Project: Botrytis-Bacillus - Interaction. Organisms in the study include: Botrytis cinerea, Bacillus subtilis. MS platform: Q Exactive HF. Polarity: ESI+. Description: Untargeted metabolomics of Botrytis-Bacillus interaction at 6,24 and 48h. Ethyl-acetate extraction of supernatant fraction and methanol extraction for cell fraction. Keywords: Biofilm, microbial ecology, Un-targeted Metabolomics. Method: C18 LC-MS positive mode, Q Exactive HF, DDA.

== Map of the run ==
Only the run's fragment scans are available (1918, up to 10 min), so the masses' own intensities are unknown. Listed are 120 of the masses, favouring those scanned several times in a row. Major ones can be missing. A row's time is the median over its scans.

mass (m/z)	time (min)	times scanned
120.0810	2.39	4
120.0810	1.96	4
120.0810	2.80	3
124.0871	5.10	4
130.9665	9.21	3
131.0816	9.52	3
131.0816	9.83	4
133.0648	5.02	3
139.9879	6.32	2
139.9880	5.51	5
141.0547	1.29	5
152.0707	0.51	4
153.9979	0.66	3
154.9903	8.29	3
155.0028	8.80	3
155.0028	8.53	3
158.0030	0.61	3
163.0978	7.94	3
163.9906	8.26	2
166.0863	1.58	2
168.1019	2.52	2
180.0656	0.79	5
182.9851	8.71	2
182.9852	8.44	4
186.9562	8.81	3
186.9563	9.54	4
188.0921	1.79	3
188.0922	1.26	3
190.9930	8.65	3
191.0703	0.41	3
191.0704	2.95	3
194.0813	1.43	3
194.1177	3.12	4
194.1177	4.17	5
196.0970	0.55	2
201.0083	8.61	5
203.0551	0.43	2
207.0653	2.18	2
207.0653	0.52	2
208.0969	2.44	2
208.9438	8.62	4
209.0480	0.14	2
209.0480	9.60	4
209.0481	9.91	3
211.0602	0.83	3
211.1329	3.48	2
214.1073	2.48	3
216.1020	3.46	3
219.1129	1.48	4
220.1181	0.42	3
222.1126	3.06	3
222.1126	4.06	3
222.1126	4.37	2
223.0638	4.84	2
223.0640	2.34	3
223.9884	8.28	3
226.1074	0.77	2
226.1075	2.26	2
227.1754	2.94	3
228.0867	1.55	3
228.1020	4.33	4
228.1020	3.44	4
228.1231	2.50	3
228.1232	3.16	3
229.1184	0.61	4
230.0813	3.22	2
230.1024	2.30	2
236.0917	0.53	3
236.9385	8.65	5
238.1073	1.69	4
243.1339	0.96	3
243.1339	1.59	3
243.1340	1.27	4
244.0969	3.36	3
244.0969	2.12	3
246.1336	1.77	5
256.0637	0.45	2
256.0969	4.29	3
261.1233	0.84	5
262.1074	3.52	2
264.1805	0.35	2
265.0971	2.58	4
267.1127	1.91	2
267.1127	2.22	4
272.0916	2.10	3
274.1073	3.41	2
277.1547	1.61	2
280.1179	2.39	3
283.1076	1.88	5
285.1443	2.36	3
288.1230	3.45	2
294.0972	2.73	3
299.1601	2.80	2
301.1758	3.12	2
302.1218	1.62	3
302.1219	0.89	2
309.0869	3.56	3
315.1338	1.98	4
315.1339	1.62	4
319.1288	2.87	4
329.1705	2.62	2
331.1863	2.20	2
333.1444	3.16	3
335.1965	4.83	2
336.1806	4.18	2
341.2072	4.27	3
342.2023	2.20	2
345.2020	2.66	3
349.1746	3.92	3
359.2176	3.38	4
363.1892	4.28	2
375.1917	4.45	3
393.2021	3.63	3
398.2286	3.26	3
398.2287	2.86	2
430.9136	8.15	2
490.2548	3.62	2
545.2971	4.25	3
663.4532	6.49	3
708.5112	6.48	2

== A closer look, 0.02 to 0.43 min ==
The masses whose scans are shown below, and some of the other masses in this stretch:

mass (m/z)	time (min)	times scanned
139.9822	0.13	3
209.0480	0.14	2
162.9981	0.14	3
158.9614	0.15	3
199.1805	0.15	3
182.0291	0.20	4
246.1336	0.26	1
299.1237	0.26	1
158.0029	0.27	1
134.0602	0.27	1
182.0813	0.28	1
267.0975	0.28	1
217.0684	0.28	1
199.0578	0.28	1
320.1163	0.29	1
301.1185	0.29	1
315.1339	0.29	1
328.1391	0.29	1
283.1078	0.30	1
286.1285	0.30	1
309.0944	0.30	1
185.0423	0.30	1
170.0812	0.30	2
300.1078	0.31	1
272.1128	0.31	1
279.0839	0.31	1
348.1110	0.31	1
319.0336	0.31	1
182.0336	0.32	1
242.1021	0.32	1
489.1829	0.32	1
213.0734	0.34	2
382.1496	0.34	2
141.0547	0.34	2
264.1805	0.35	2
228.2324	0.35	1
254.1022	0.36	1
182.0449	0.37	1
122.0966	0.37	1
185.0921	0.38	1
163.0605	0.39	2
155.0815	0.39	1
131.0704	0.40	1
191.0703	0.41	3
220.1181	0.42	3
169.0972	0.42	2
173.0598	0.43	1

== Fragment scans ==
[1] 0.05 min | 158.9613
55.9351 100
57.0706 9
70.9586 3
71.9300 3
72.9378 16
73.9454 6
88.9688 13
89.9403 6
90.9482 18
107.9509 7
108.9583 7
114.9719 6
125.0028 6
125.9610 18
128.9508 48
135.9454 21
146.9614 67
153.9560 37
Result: Reads as salt cluster ion.

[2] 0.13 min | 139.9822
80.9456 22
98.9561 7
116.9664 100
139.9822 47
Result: Reads as inorganic or metal-containing ion.

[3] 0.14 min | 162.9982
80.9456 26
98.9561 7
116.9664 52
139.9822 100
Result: Reads as inorganic or metal-containing ion.

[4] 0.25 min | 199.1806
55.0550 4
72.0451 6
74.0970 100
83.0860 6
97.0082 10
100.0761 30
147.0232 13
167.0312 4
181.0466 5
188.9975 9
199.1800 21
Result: C11H23N2O+; most likely C11H22N2O as [M+H]+. No structure assigned. Likely class: Organic carbonic acids and derivatives. This scan alone may not settle the call.
Ranked candidates for C11H22N2O [M+H]+:
3-cyclohexyl-1,1-diethylurea, CCN(CC)C(=O)NC1CCCCC1, p=0.24
something else, p=0.76
Fragment ions:
199.1800 precursor
100.0761 C5H10NO+ loss of C6H13N
83.0860 C6H11+ loss of C5H12N2O
74.0970 C4H12N+ loss of C7H11NO
72.0451 C3H6NO+ loss of C8H17N
55.0550 C4H7+ loss of C7H16N2O

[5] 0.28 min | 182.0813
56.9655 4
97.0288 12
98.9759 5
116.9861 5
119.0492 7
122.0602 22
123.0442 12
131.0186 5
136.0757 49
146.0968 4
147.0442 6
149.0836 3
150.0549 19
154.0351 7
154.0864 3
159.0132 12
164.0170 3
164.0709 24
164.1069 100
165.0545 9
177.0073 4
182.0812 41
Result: C9H12NO3+; most likely C9H11NO3 as [M+H]+. No structure assigned.
Fragment ions:
182.0812 precursor
165.0545 C9H9O3+ loss of NH3
164.0709 C9H10NO2+ loss of H2O
150.0549 C8H8NO2+ loss of CH4O
147.0442 C9H7O2+ loss of H2O + NH3
136.0757 C8H10NO+ loss of CH2O2
123.0442 C7H7O2+ loss of C2H5NO
122.0602 C7H8NO+ loss of C2H4O2
119.0492 C8H7O+ loss of CH5NO2
97.0288 C5H5O2+ loss of C4H7NO

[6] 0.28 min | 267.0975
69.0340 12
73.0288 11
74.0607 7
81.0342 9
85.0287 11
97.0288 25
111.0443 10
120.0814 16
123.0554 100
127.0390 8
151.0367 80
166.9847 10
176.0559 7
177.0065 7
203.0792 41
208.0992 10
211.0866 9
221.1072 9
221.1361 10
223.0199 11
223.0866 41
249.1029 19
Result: Best ion formula, uncertain: C12H15N2O5+.
Fragment ions:
176.0559 C6H10NO5+ loss of C6H5N
127.0390 C6H7O3+ loss of C6H8N2O2
123.0554 C6H7N2O+ loss of C6H8O4
120.0814 C8H10N+ loss of C4H5NO5
111.0443 C6H7O2+ loss of C6H8N2O3
97.0288 C5H5O2+ loss of C7H10N2O3
85.0287 C4H5O2+ loss of C8H10N2O3
81.0342 C5H5O+ loss of C7H10N2O4
74.0607 C3H8NO+ loss of C9H7NO4
73.0288 C3H5O2+ loss of C9H10N2O3
69.0340 C4H5O+ loss of C8H10N2O4

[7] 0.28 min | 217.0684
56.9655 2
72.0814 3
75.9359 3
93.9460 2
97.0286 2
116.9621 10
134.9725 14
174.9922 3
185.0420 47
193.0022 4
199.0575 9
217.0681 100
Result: C7H14NaO6+; most likely C7H14O6 as [M+Na]+. No structure assigned. This scan alone may not settle the call.
Fragment ions:
217.0681 precursor
199.0575 C7H12NaO5+ loss of H2O
185.0420 C6H10NaO5+ loss of CH4O

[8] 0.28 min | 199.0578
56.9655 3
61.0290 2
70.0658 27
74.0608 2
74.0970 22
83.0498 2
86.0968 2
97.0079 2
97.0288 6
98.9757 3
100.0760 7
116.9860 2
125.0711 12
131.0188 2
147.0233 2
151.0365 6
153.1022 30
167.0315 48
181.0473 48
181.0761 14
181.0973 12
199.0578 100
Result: Losses from the precursor: H2O to 181.0473, CH4O to 167.0315. Low-mass fragments fit 125.0711 C6H9N2O+. No formula scored well. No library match.

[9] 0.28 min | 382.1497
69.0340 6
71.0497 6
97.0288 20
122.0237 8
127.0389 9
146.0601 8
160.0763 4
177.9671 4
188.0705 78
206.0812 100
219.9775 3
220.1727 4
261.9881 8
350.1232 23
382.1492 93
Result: Formula C18H23NO8 ([M+H]+), rings plus double bonds: 8. No structure assigned.
Fragment ions:
382.1492 precursor
350.1232 C17H20NO7+ loss of CH4O
206.0812 C11H12NO3+ loss of C7H12O5
188.0705 C11H10NO2+ loss of C7H14O6
146.0601 C9H8NO+
127.0389 C6H7O3+
122.0237 C6H4NO2+
97.0288 C5H5O2+
71.0497 C4H7O+
69.0340 C4H5O+

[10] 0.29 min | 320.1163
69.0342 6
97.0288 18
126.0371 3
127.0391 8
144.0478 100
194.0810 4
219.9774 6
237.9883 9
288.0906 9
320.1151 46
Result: Candidate ion formulas, none certain: C13H22NO6S+ 0.89. If right, neutral C13H21NO6S, [M+H]+. If C13H22NO6S+: fragments: 288.0906 C12H18NO5S+, 144.0478 C6H10NOS+, 127.0391 C6H7O3+, 97.0288 C5H5O2+, 69.0342 C4H5O+. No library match.

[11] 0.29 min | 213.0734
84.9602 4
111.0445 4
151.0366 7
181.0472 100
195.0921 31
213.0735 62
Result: C8H14NaO5+; most likely C8H14O5 as [M+Na]+. No structure assigned.
Fragment ions:
213.0735 precursor
181.0472 C7H10NaO4+ loss of CH4O
151.0366 C6H8NaO3+ loss of C2H6O2
111.0445 C6H7O2+

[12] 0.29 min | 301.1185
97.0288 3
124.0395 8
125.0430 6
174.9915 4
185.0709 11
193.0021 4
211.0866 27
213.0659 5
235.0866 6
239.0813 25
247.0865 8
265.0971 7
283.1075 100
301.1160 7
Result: Tentatively 3,4,5-trihydroxy-1-(9H-pyrido[3,4-b]indol-1-yl)pentan-1-one, O=C(CC(O)C(O)CO)c1nccc2c1[nH]c1ccccc12 (C16H16N2O4, [M+H]+). Likely class: Harmala alkaloids.
Ranked candidates for C16H16N2O4 [M+H]+:
3,4,5-trihydroxy-1-(9H-pyrido[3,4-b]indol-1-yl)pentan-1-one, O=C(CC(O)C(O)CO)c1nccc2c1[nH]c1ccccc12, p=0.63
3,4,5-trihydroxy-2-(9H-pyrido[3,4-b]indol-1-yl)pentanal, O=CC(c1nccc2c1[nH]c1ccccc12)C(O)C(O)CO, p=0.03
something else, p=0.34
Fragment ions:
301.1160 precursor
283.1075 C16H15N2O3+ loss of H2O
265.0971 C16H13N2O2+ loss of 2 H2O
247.0865 C16H11N2O+ loss of 3 H2O
239.0813 C14H11N2O2+ loss of C2H6O2
235.0866 C15H11N2O+
213.0659 C12H9N2O2+ loss of C4H8O2
211.0866 C13H11N2O+ loss of C3H6O3
185.0709 C11H9N2O+ loss of C5H8O3
124.0395 C6H6NO2+ loss of C10H11NO2

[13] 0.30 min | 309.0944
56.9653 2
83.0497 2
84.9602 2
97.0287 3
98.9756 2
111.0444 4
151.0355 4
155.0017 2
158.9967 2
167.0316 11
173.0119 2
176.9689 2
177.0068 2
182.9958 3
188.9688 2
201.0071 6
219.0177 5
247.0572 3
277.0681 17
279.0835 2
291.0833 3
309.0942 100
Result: Best ion formula, uncertain: C13H18NaO7+. This scan alone may not settle the call.
Fragment ions:
309.0942 precursor
279.0835 C12H16NaO6+ loss of CH2O
277.0681 C12H14NaO6+ loss of CH4O
247.0572 C11H12NaO5+ loss of C2H6O2
167.0316 C6H8NaO4+ loss of C7H10O3
111.0444 C6H7O2+ loss of C7H11NaO5
97.0287 C5H5O2+
83.0497 C5H7O+

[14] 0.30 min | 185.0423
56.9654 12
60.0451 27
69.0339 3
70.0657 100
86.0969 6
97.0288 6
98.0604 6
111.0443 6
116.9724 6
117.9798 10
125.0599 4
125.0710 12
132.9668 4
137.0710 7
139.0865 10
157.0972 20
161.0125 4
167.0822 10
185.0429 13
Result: No formula scored well. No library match.

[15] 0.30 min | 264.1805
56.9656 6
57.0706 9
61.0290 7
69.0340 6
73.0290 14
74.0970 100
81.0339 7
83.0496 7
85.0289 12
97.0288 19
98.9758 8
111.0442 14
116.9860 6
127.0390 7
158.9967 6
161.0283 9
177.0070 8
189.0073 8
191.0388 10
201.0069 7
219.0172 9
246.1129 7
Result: Best ion formula, uncertain: C12H26NO5+.
Fragment ions:
127.0390 C6H7O3+
111.0442 C6H7O2+
97.0288 C5H5O2+
85.0289 C4H5O2+
83.0496 C5H7O+
81.0339 C5H5O+
74.0970 C4H12N+ loss of C8H14O5
73.0290 C3H5O2+ loss of C9H21NO3
69.0340 C4H5O+
61.0290 C2H5O2+
57.0706 C4H9+

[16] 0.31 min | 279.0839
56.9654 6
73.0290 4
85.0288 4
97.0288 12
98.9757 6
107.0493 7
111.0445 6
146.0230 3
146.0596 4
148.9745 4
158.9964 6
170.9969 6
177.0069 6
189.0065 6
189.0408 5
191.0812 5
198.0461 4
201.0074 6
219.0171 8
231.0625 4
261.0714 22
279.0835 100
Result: Best ion formula, uncertain: C12H16NaO6+. This scan alone may not settle the call.

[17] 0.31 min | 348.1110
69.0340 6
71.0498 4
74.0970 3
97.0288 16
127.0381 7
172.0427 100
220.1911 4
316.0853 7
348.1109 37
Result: Candidate ion formulas, none certain: C14H22NO7S+ 0.84. If C14H22NO7S+: fragment formulas: 316.0853 C13H18NO6S+, 172.0427 C7H10NO2S+, 97.0288 C5H5O2+, 71.0498 C4H7O+, 69.0340 C4H5O+. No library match.

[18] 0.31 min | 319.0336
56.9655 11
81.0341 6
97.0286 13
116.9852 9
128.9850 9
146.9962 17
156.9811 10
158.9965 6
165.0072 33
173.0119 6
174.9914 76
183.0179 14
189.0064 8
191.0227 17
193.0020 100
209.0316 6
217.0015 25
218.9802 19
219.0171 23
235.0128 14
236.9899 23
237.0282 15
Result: Reads as metal adduct ion.

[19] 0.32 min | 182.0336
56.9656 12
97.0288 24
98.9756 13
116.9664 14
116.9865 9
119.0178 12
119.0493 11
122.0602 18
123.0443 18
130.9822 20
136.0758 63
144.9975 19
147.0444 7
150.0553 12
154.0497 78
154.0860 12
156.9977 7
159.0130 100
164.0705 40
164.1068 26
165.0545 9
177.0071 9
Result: No formula scored well. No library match.

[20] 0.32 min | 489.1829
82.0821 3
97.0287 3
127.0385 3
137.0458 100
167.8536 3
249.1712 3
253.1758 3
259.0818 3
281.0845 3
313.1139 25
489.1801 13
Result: C19H29N4O11+; most likely C19H28N4O11 as [M+H]+. No structure assigned.
Fragment ions:
489.1801 precursor
137.0458 C5H5N4O+

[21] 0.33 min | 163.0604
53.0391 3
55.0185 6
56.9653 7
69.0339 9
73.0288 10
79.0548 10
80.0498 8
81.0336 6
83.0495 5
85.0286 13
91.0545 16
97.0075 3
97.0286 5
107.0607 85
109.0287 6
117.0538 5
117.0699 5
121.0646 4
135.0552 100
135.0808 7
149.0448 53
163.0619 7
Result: Reads as siloxane background ion. This scan alone may not settle the call.

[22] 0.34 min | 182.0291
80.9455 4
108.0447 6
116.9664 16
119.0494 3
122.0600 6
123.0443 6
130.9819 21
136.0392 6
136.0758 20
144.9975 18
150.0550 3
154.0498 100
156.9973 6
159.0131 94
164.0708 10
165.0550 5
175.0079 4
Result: Reads as inorganic or metal-containing ion. This scan alone may not settle the call.

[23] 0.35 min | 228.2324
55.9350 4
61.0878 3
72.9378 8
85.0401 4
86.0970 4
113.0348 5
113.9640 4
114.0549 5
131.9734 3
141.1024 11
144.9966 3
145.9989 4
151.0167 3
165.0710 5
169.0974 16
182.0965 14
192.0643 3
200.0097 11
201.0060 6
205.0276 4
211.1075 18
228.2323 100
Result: Best ion formula, uncertain: C14H30NO+. This scan alone may not settle the call.

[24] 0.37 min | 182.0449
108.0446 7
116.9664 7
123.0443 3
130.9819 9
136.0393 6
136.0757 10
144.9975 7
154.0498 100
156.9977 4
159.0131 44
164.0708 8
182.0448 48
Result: C8H8NO4+; most likely C8H7NO4 as [M+H]+. No structure assigned. Likely class: Pyridines and derivatives.
Fragment ions:
182.0448 precursor
154.0498 C7H8NO3+ loss of CO
136.0393 C7H6NO2+ loss of CH2O2
108.0446 C6H6NO+ loss of C2H2O3

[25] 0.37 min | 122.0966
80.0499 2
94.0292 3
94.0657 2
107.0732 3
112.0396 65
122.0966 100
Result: Ion formula C8H12N+; adduct and structure open.

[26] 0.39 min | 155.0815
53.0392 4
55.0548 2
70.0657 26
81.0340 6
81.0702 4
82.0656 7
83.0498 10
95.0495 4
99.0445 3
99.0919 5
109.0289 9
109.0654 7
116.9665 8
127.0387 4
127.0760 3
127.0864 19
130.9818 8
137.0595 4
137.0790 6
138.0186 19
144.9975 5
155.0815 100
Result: Ion formula C7H11N2O2+; adduct and structure open. Likely class: Carboxylic acids and derivatives.
Ranked candidates for C7H10N2O2 [M+H]+:
Cyclo-prolylglycine, O=C1NCC(=O)N2CCCC12, p=0.21
3-propylidenepiperazine-2,5-dione, CCC=C1NC(=O)CNC1=O, p=0.07
3-prop-2-enylpiperazine-2,5-dione, C=CCC1NC(=O)CNC1=O, p=0.05
something else, p=0.67
Fragment ions:
155.0815 precursor
127.0864 C6H11N2O+ loss of CO
109.0289 C6H5O2+ loss of CH6N2
99.0919 C5H11N2+ loss of C2O2
99.0445 C5H7O2+ loss of C2H4N2
95.0495 C6H7O+ loss of CH4N2O
83.0498 C5H7O+ loss of C2H4N2O
82.0656 C5H8N+ loss of C2H3NO2
81.0702 C6H9+ loss of CH2N2O2
81.0340 C5H5O+ loss of C2H6N2O
70.0657 C4H8N+ loss of C3H3NO2
55.0548 C4H7+ loss of C3H4N2O2
53.0392 C4H5+ loss of C3H6N2O2

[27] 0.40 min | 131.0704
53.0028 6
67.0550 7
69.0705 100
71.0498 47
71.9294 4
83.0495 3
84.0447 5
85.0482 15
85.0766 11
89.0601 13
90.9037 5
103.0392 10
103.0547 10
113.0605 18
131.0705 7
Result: Best structure, with high confidence: Mevalolactone, CC1(O)CCOC(=O)C1 (C6H10O3, [M+H]+). Likely class: Lactones.
Ranked candidates for C6H10O3 [M+H]+:
Mevalolactone, CC1(O)CCOC(=O)C1, p=0.90
something else, p=0.10
Fragment ions:
131.0705 precursor
113.0605 C6H9O2+ loss of H2O
103.0392 C4H7O3+ loss of C2H4
89.0601 C4H9O2+ loss of C2H2O
71.0498 C4H7O+ loss of C2H4O2
69.0705 C5H9+ loss of CH2O3
67.0550 C5H7+ loss of CH2O2 + H2O
53.0028 C3HO+

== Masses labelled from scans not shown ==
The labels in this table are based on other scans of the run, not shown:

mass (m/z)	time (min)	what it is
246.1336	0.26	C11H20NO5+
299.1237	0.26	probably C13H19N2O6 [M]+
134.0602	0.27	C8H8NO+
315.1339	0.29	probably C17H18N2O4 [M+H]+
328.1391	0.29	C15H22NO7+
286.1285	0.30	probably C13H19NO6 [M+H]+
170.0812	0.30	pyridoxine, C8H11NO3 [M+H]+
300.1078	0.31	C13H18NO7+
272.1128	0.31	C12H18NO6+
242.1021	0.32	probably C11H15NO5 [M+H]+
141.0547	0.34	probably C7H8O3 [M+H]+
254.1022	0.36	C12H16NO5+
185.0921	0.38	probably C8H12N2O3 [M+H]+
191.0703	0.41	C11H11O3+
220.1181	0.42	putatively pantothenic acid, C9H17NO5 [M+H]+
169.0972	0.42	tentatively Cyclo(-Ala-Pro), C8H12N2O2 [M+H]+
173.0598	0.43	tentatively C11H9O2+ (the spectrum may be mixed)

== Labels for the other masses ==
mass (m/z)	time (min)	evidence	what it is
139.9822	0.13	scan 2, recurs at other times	probably an inorganic or metal-containing ion (perhaps background, or a peak's tail)
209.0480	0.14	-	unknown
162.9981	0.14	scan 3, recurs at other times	probably an inorganic or metal-containing ion (perhaps background, or a peak's tail)
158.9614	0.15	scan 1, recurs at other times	probably a salt cluster ion (perhaps background, or a peak's tail)
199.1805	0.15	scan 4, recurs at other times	probably C11H22N2O [M+H]+ (perhaps background, or a peak's tail)
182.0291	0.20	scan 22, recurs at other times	probably an inorganic or metal-containing ion (perhaps background, or a peak's tail)
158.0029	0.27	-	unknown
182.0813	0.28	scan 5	probably C9H11NO3 [M+H]+
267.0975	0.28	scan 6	tentatively C12H15N2O5+
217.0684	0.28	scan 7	probably C7H14O6 [M+Na]+
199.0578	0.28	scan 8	unknown
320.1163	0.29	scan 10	unknown
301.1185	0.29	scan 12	tentatively 3,4,5-trihydroxy-1-(9H-pyrido[3,4-b]indol-1-yl)pentan-1-one, C16H16N2O4 [M+H]+
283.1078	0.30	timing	probably [M+H-H2O]+ of the molecule that gives 301.1185 (C16H16N2O4)
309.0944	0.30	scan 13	tentatively C13H18NaO7+
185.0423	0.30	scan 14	unknown
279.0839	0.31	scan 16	tentatively C12H16NaO6+
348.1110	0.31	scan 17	unknown
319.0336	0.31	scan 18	probably a metal adduct ion
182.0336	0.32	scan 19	unknown
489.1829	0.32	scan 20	probably C19H28N4O11 [M+H]+
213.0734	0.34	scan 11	probably C8H14O5 [M+Na]+
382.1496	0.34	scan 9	probably C18H23NO8 [M+H]+
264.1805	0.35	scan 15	tentatively C12H26NO5+
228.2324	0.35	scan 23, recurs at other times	tentatively C14H30NO+ (perhaps background, or a peak's tail)
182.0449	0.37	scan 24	probably C8H7NO4 [M+H]+
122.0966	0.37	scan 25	probably C8H12N+
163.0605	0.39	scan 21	probably a siloxane background ion
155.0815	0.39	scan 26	C7H11N2O2+
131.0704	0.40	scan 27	Mevalolactone, C6H10O3 [M+H]+

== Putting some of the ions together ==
- At 0.29 min, 2 masses probably come from one molecule, tentatively 3,4,5-trihydroxy-1-(9H-pyrido[3,4-b]indol-1-yl)pentan-1-one (C16H16N2O4): 301.1185 [M+H]+ and 283.1078 [M+H-H2O]+.